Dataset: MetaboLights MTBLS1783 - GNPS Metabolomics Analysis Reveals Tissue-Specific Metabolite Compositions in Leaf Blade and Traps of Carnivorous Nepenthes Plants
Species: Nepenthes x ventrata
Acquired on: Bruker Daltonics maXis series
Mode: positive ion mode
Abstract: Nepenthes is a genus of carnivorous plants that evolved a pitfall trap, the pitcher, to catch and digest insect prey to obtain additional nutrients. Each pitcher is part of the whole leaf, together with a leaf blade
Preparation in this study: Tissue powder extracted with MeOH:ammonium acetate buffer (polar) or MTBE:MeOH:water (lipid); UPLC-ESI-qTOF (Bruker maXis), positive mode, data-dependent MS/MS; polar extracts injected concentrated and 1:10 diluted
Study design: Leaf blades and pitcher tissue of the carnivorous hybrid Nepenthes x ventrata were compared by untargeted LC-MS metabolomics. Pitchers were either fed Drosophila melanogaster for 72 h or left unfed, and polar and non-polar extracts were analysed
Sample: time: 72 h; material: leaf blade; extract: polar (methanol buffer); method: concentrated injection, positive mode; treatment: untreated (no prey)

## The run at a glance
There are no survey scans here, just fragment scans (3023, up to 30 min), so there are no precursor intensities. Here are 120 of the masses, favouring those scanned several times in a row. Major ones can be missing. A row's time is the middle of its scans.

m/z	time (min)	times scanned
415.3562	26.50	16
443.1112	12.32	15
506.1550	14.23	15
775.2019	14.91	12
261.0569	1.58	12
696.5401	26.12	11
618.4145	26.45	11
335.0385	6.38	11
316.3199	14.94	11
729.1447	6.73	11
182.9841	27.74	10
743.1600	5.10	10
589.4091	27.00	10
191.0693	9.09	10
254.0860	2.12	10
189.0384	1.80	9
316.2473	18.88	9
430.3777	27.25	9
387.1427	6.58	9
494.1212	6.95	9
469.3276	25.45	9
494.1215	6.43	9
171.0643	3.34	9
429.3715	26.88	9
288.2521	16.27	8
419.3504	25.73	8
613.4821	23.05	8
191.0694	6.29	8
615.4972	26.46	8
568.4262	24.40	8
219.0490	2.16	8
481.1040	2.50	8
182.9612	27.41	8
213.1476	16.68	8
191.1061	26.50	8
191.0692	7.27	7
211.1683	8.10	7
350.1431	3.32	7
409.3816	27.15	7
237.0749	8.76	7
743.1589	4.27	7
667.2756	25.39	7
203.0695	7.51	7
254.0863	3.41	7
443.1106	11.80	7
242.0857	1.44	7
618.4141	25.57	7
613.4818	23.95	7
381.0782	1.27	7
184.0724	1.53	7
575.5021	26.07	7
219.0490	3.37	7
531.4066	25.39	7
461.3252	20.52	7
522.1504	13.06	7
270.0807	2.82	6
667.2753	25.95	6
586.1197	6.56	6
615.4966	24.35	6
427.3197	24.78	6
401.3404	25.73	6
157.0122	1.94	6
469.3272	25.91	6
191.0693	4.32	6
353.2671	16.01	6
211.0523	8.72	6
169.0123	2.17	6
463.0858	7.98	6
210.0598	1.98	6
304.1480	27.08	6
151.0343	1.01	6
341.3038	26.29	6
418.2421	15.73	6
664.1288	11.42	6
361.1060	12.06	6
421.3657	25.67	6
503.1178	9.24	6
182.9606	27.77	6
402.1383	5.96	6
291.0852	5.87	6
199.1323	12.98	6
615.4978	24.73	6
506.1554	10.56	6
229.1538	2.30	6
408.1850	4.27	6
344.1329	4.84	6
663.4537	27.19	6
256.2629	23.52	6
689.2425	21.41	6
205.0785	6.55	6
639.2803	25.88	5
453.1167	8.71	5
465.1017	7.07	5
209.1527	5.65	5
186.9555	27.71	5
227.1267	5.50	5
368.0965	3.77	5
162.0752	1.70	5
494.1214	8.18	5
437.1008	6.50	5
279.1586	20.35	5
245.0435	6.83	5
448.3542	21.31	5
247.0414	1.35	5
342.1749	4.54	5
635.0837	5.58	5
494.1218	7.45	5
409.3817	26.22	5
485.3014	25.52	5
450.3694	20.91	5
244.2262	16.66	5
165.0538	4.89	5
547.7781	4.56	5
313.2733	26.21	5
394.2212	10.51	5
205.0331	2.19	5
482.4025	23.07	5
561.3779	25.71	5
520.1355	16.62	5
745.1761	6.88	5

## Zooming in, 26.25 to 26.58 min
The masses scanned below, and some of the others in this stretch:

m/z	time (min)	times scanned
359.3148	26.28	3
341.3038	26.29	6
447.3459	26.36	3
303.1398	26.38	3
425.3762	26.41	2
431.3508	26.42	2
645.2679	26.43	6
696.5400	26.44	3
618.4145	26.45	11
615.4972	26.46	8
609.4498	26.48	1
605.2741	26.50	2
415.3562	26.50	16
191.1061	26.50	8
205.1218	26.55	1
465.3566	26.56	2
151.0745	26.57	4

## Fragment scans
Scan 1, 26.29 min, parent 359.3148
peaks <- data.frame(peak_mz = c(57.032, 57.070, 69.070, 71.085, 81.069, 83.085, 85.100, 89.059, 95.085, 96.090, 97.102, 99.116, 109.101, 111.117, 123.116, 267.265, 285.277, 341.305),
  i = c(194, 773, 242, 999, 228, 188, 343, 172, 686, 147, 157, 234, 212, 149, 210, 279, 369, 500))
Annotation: Neutral losses: H2O (water) to 341.305. [M+H]+ of C21H42O4. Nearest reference: MG 18:0; the fit is partial.

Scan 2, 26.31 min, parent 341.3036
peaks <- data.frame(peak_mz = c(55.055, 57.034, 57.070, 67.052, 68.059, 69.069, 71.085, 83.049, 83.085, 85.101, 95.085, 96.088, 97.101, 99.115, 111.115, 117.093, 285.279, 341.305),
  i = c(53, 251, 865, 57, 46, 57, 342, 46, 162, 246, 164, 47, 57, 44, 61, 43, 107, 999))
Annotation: Elutes with scan 1, and the two masses fit one molecule, C21H42O4, as [M+H]+ there and [M+H-H2O]+ here. Probably MG 18:0, C21H42O4, as [M+H-H2O]+. (p = 0.77)

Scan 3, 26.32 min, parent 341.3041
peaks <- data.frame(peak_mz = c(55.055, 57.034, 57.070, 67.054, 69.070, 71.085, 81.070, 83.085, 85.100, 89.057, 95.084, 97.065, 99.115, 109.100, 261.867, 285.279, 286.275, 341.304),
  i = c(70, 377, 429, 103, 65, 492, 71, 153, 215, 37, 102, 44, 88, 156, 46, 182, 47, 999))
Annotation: Comes out with scan 1, and the two masses fit one molecule, C21H42O4, as [M+H]+ there and [M+H-H2O]+ here. Probably MG 18:0, C21H42O4, as [M+H-H2O]+. (p = 0.78)

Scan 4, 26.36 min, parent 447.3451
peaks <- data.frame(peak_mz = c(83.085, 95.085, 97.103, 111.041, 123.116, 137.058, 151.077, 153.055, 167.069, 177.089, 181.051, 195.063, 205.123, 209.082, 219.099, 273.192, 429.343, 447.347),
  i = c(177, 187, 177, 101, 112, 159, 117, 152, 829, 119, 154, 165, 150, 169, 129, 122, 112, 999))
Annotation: Best ion formula, uncertain: C28H47O4+.

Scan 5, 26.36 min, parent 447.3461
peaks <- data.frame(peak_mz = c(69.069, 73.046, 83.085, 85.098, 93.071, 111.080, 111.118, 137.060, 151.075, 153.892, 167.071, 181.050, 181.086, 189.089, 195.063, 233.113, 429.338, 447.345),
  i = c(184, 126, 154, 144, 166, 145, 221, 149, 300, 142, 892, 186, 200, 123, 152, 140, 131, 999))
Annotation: Precursor loses H2O to 429.338. Assigned product ions: 181.086 C10H13O3+, 167.071 C9H11O3+, 151.075 C9H11O2+. Best ion formula, uncertain: C28H47O4+. (p = 0.70)

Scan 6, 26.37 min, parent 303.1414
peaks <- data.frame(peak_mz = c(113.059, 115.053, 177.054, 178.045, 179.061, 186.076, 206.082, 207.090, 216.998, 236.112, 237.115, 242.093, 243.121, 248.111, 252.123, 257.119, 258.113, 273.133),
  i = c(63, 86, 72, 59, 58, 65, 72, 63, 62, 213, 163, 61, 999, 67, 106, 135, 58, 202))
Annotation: Precursor loses CH2O to 273.133, C2H4O2 to 243.121. Fragments with one fitting formula: 115.053 C9H7+. Formula: undetermined. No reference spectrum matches.

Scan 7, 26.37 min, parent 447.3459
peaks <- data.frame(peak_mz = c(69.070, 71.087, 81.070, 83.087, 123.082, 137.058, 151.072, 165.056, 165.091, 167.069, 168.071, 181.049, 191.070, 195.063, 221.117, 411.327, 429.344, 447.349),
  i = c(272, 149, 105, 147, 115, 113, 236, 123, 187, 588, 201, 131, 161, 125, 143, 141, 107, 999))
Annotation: Precursor loses 2 H2O to 411.327. Peaks explained: 411.327 C28H43O2+, 221.117 C13H17O3+, 191.070 C11H11O3+, 181.049 C9H9O4+, 165.091 C10H13O2+, 69.070 C5H9+. Best ion formula, uncertain: C28H47O4+.

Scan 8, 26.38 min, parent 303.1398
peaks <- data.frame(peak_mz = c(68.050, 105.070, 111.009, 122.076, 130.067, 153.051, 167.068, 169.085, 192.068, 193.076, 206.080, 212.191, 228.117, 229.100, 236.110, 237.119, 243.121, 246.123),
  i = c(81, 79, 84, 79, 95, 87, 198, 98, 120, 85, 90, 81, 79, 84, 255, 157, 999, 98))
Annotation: Precursor loses C2H4O2 to 243.121. Fragments with one fitting formula: 105.070 C8H9+. Formula: undetermined. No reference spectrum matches.

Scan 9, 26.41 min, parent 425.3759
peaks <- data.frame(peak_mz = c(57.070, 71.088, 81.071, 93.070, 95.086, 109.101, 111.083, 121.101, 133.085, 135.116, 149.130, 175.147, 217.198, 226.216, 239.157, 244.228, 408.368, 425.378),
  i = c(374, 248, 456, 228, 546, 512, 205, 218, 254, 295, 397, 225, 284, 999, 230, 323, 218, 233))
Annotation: Ion formula C30H49O+; adduct and structure open. Much of the strong signal is not assigned to this ion.

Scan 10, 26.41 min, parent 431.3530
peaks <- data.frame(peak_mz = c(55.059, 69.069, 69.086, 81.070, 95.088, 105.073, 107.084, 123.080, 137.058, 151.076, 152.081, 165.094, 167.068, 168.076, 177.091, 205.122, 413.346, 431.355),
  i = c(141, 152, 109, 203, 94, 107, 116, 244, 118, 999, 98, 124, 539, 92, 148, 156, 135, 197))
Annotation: Best ion formula, uncertain: C28H47O3+. A better scan would help confirm this.

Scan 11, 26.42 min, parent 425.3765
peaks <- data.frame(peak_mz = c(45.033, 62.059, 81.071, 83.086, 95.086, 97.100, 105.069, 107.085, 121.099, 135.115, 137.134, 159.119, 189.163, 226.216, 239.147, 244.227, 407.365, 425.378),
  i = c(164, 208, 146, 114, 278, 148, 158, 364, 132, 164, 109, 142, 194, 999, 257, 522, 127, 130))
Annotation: Best ion formula, uncertain: C30H49O+. Much of the strong signal is not assigned to this ion.

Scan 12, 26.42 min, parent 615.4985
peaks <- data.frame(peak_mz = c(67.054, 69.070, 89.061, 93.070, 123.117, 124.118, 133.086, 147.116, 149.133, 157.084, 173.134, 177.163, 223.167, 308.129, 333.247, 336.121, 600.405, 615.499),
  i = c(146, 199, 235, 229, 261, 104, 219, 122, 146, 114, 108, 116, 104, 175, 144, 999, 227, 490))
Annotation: Ion formula C39H67O5+; adduct and structure open. A better scan would help confirm this.

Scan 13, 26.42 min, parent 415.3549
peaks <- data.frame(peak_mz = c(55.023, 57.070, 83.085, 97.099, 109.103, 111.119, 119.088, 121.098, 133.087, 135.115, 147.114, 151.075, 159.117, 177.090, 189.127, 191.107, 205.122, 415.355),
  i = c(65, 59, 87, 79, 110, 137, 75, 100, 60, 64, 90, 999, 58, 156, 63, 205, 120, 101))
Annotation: Fragments: 191.107 C12H15O2+, 151.075 C9H11O2+. Best ion formula, uncertain: C28H47O2+. (p = 0.84). Likely class: Prenol lipids.
Candidates for C28H46O2 [M+H]+, with the chance of each:
CC(=CCC1=C(C)C(=O)C=C(C)C1=O)CCCC(C)CCCC(C)CCCC(C)C, p=0.11
CC(=CCCC1(C)CCc2cc(O)c(C)c(C)c2O1)CCCC(C)CCCC(C)C, p=0.10
dehydro-gamma-tocopherol, Cc1c(O)cc2c(c1C)OC(C)(CCCC(C)CCCC(C)CCCC(C)C)C=C2, p=0.10
CC(C)=CCCC(C)CCCC(C)CCCC1(C)CCc2cc(O)c(C)c(C)c2O1, p=0.05
CC(=CCCC1(C)CCc2c(C)c(O)cc(C)c2O1)CCCC(C)CCCC(C)C, p=0.05
none of these, p=0.59

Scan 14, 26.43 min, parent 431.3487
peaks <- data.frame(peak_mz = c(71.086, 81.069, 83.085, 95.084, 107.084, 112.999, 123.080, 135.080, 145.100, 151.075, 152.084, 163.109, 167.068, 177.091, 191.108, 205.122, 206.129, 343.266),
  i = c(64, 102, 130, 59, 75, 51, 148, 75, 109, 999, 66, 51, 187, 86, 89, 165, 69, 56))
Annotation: Best ion formula, uncertain: C28H47O3+. A better scan would help confirm this. (p = 0.81)

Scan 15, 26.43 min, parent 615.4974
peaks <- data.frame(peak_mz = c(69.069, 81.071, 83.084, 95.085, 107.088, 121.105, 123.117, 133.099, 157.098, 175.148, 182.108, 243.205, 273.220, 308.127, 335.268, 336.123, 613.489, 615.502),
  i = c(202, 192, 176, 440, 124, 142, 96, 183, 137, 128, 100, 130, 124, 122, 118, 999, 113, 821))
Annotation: Fragments with one fitting formula: 123.117 C9H15+, 95.085 C7H11+, 81.071 C6H9+, 69.069 C5H9+. Formula: undetermined. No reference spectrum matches.

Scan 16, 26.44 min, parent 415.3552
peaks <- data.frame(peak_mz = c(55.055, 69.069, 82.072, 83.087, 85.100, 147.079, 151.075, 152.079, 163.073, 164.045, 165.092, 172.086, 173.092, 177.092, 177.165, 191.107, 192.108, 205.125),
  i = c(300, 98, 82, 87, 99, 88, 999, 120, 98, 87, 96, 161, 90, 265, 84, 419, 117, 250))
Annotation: Best ion formula, uncertain: C28H47O2+. (p = 0.89).
Candidates for C28H46O2 [M+H]+, with the chance of each:
dehydro-gamma-tocopherol, Cc1c(O)cc2c(c1C)OC(C)(CCCC(C)CCCC(C)CCCC(C)C)C=C2, p=0.15
CC(C)=CCCC(C)CCCC(C)CCCC1(C)CCc2cc(O)c(C)c(C)c2O1, p=0.08
CC(=CCCC(C)CCCC1(C)CCc2cc(O)c(C)c(C)c2O1)CCCC(C)C, p=0.07
CC(=CCCC1(C)CCc2cc(O)c(C)c(C)c2O1)CCCC(C)CCCC(C)C, p=0.06
CC(C)=CCCC(C)CCCC(C)CCCC1(C)CCc2c(C)c(O)cc(C)c2O1, p=0.05
none of these, p=0.59

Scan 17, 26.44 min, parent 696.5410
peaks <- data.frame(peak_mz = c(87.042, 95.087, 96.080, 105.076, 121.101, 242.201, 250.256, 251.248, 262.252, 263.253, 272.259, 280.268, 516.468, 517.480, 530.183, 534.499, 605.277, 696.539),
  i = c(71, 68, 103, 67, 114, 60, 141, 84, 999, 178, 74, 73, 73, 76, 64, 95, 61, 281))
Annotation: Best ion formula, uncertain: C40H74NO8+. (p = 0.67) Likely class: Sphingolipids.

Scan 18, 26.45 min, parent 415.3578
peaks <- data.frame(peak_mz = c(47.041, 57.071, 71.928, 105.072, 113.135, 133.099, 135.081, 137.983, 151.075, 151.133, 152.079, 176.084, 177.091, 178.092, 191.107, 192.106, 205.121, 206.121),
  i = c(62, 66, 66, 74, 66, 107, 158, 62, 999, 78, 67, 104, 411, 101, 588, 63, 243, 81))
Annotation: Best ion formula, uncertain: C28H47O2+. A better scan would help confirm this. (p = 0.90).
Candidates for C28H46O2 [M+H]+, with the chance of each:
CC(=CCCC1(C)CCc2cc(O)c(C)c(C)c2O1)CCCC(C)CCCC(C)C, p=0.11
CC(C)=CCCC(C)CCCC(C)CCCC1(C)CCc2cc(O)c(C)c(C)c2O1, p=0.08
CC(=CCCC(C)CCCC1(C)CCc2cc(O)c(C)c(C)c2O1)CCCC(C)C, p=0.07
CC(C)=CCCC(C)CCCC(C)CCCC1(C)CCc2c(C)c(O)cc(C)c2O1, p=0.06
CC(=CCCC(C)CCCC1(C)CCc2c(C)c(O)cc(C)c2O1)CCCC(C)C, p=0.06
none of these, p=0.62

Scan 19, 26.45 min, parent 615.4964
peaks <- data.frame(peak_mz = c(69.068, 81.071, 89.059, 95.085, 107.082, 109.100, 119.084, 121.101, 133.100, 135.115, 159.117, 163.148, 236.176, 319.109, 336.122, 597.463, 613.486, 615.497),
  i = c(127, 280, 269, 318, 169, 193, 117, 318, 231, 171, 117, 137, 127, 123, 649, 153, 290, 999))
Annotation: Fragment formulas: 163.148 C12H19+, 159.117 C12H15+, 121.101 C9H13+, 119.084 C9H11+, 109.100 C8H13+, 95.085 C7H11+. Best ion formula, uncertain: C39H67O5+.

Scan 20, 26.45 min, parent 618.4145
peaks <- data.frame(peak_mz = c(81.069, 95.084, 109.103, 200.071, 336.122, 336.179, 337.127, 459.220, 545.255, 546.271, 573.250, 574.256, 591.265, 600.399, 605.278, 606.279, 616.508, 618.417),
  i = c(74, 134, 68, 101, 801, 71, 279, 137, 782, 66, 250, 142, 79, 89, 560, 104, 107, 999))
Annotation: Fragments with one fitting formula: 95.084 C7H11+, 81.069 C6H9+. Formula: undetermined. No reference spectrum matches.

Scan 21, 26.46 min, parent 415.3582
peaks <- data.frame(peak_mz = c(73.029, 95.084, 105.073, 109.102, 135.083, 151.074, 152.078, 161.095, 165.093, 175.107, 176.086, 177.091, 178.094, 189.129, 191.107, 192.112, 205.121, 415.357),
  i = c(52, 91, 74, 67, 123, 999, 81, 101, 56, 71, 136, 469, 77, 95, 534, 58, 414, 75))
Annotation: Fragments: 205.121 C13H17O2+, 191.107 C12H15O2+, 177.091 C11H13O2+, 151.074 C9H11O2+. Best ion formula, uncertain: C28H47O2+. (p = 0.55).
Candidates for C28H46O2 [M+H]+, with the chance of each:
CC(=CCC1=CC(=O)C(C)=C(C)C1=O)CCCC(C)CCCC(C)CCCC(C)C, p=0.15
CC(C)=CCCC(C)CCCC(C)CCCC1(C)CCc2cc(O)c(C)c(C)c2O1, p=0.08
none of these, p=0.77

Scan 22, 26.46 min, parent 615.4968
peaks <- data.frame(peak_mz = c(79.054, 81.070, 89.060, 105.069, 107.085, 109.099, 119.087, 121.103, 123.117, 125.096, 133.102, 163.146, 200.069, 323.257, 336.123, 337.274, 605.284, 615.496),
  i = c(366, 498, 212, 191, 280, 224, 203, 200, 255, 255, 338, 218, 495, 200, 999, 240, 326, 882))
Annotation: Assigned product ions: 81.070 C6H9+, 79.054 C6H7+. Best ion formula, uncertain: C39H67O5+.

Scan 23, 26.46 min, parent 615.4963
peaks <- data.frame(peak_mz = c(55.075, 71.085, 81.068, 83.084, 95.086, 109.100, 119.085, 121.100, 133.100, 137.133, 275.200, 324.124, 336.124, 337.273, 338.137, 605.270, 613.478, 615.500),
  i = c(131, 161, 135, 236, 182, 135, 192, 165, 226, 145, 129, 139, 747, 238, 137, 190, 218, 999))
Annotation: Best ion formula, uncertain: C39H67O5+.

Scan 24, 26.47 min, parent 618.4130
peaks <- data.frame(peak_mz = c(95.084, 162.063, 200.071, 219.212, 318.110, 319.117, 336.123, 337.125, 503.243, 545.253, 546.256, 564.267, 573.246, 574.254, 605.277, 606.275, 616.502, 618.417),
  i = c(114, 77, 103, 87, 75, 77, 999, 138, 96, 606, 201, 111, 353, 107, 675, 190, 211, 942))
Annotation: Formula: undetermined. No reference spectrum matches.

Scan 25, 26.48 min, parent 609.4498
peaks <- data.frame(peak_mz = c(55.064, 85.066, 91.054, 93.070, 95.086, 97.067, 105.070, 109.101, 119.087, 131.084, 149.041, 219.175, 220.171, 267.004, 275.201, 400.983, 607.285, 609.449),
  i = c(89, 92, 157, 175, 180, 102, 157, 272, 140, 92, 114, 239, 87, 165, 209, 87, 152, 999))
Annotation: Best ion formula, uncertain: C39H61O5+. A better scan would help confirm this.

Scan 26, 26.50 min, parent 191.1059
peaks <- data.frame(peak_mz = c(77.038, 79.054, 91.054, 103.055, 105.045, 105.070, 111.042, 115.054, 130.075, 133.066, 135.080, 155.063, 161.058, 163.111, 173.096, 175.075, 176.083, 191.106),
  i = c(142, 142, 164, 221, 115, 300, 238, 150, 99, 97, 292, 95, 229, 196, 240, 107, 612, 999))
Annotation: Peaks explained: 173.096 C12H13O+, 135.080 C9H11O+, 105.070 C8H9+. Ion formula C12H15O2+; adduct and structure open. Possibly formed in the source. (p = 1.00)

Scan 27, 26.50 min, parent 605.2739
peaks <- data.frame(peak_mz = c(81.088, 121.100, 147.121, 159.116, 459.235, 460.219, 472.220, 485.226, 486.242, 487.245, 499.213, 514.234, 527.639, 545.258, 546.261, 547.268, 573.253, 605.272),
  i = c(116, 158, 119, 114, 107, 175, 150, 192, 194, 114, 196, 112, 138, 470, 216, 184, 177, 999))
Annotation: Fragments: 547.268 C34H35N4O3+, 499.213 C32H27N4O2+, 486.242 C34H32NO2+. Best ion formula, uncertain: C36H37N4O5+.

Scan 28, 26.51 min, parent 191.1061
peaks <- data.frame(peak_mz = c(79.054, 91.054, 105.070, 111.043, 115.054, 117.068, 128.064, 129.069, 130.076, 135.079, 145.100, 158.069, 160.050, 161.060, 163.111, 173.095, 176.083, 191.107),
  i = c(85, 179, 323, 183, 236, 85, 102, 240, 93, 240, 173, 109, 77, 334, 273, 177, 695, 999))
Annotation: Ion formula C12H15O2+; adduct and structure open. (p = 0.99)

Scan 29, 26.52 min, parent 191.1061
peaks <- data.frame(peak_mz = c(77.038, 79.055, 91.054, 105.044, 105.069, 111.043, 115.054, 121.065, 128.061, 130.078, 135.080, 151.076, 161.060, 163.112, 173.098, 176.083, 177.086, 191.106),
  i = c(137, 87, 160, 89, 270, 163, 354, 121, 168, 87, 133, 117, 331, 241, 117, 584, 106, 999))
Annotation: Ion formula C12H15O2+; adduct and structure open. (p = 0.99)

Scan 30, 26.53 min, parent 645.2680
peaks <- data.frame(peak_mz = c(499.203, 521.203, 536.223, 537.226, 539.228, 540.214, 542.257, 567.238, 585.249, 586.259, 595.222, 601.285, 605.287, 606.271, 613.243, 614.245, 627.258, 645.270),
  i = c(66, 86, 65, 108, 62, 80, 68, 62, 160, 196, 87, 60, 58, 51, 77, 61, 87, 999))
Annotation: Assigned ions: 627.258 C32H37F2N4O7+, 613.243 C31H35F2N4O7+, 585.249 C30H35F2N4O6+. C32H39F2N4O8+ fits the precursor's mass; [M+H]+ of C32H38F2N4O8. Structure not assigned.

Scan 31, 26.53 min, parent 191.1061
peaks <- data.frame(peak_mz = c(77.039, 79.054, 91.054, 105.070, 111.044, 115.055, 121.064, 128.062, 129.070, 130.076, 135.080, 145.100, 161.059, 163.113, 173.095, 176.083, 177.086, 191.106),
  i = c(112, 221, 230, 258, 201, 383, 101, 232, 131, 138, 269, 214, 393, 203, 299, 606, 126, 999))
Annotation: Ion formula C12H15O2+; adduct and structure open. (p = 0.99)

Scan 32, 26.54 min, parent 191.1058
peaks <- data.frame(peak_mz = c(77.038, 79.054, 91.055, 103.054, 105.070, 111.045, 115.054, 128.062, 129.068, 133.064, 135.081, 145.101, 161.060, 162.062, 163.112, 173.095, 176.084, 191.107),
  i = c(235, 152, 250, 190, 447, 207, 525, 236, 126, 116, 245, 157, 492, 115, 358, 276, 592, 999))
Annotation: Ion formula C12H15O2+; adduct and structure open. (p = 0.99)

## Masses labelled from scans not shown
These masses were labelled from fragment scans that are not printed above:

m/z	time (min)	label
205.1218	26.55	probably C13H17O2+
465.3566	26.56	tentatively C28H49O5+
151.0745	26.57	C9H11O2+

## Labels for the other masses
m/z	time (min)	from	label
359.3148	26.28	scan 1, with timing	probably [M+H]+ of the molecule that gives 341.3038 (likely MG 18:0)
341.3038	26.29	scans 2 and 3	likely MG 18:0, C21H42O4 [M+H-H2O]+
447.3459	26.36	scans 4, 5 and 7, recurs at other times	tentatively C28H47O4+ (perhaps background, or a peak's tail)
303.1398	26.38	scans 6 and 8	unassigned
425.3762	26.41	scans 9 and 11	probably C30H49O+ (the spectrum may be mixed)
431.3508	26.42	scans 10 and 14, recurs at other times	tentatively C28H47O3+ (perhaps background, or a peak's tail)
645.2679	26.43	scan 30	probably C32H38F2N4O8 [M+H]+
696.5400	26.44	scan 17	tentatively C40H74NO8+
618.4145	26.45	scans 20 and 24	unassigned
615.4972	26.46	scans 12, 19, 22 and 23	probably C39H67O5+
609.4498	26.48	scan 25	tentatively C39H61O5+
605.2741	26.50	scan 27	tentatively C36H37N4O5+
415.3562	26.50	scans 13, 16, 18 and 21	tentatively C28H47O2+
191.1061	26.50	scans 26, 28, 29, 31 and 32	C12H15O2+

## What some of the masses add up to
- At 26.29 min, 2 masses probably come from one molecule, likely MG 18:0 (C21H42O4): 341.3038 [M+H-H2O]+ and 359.3148 [M+H]+.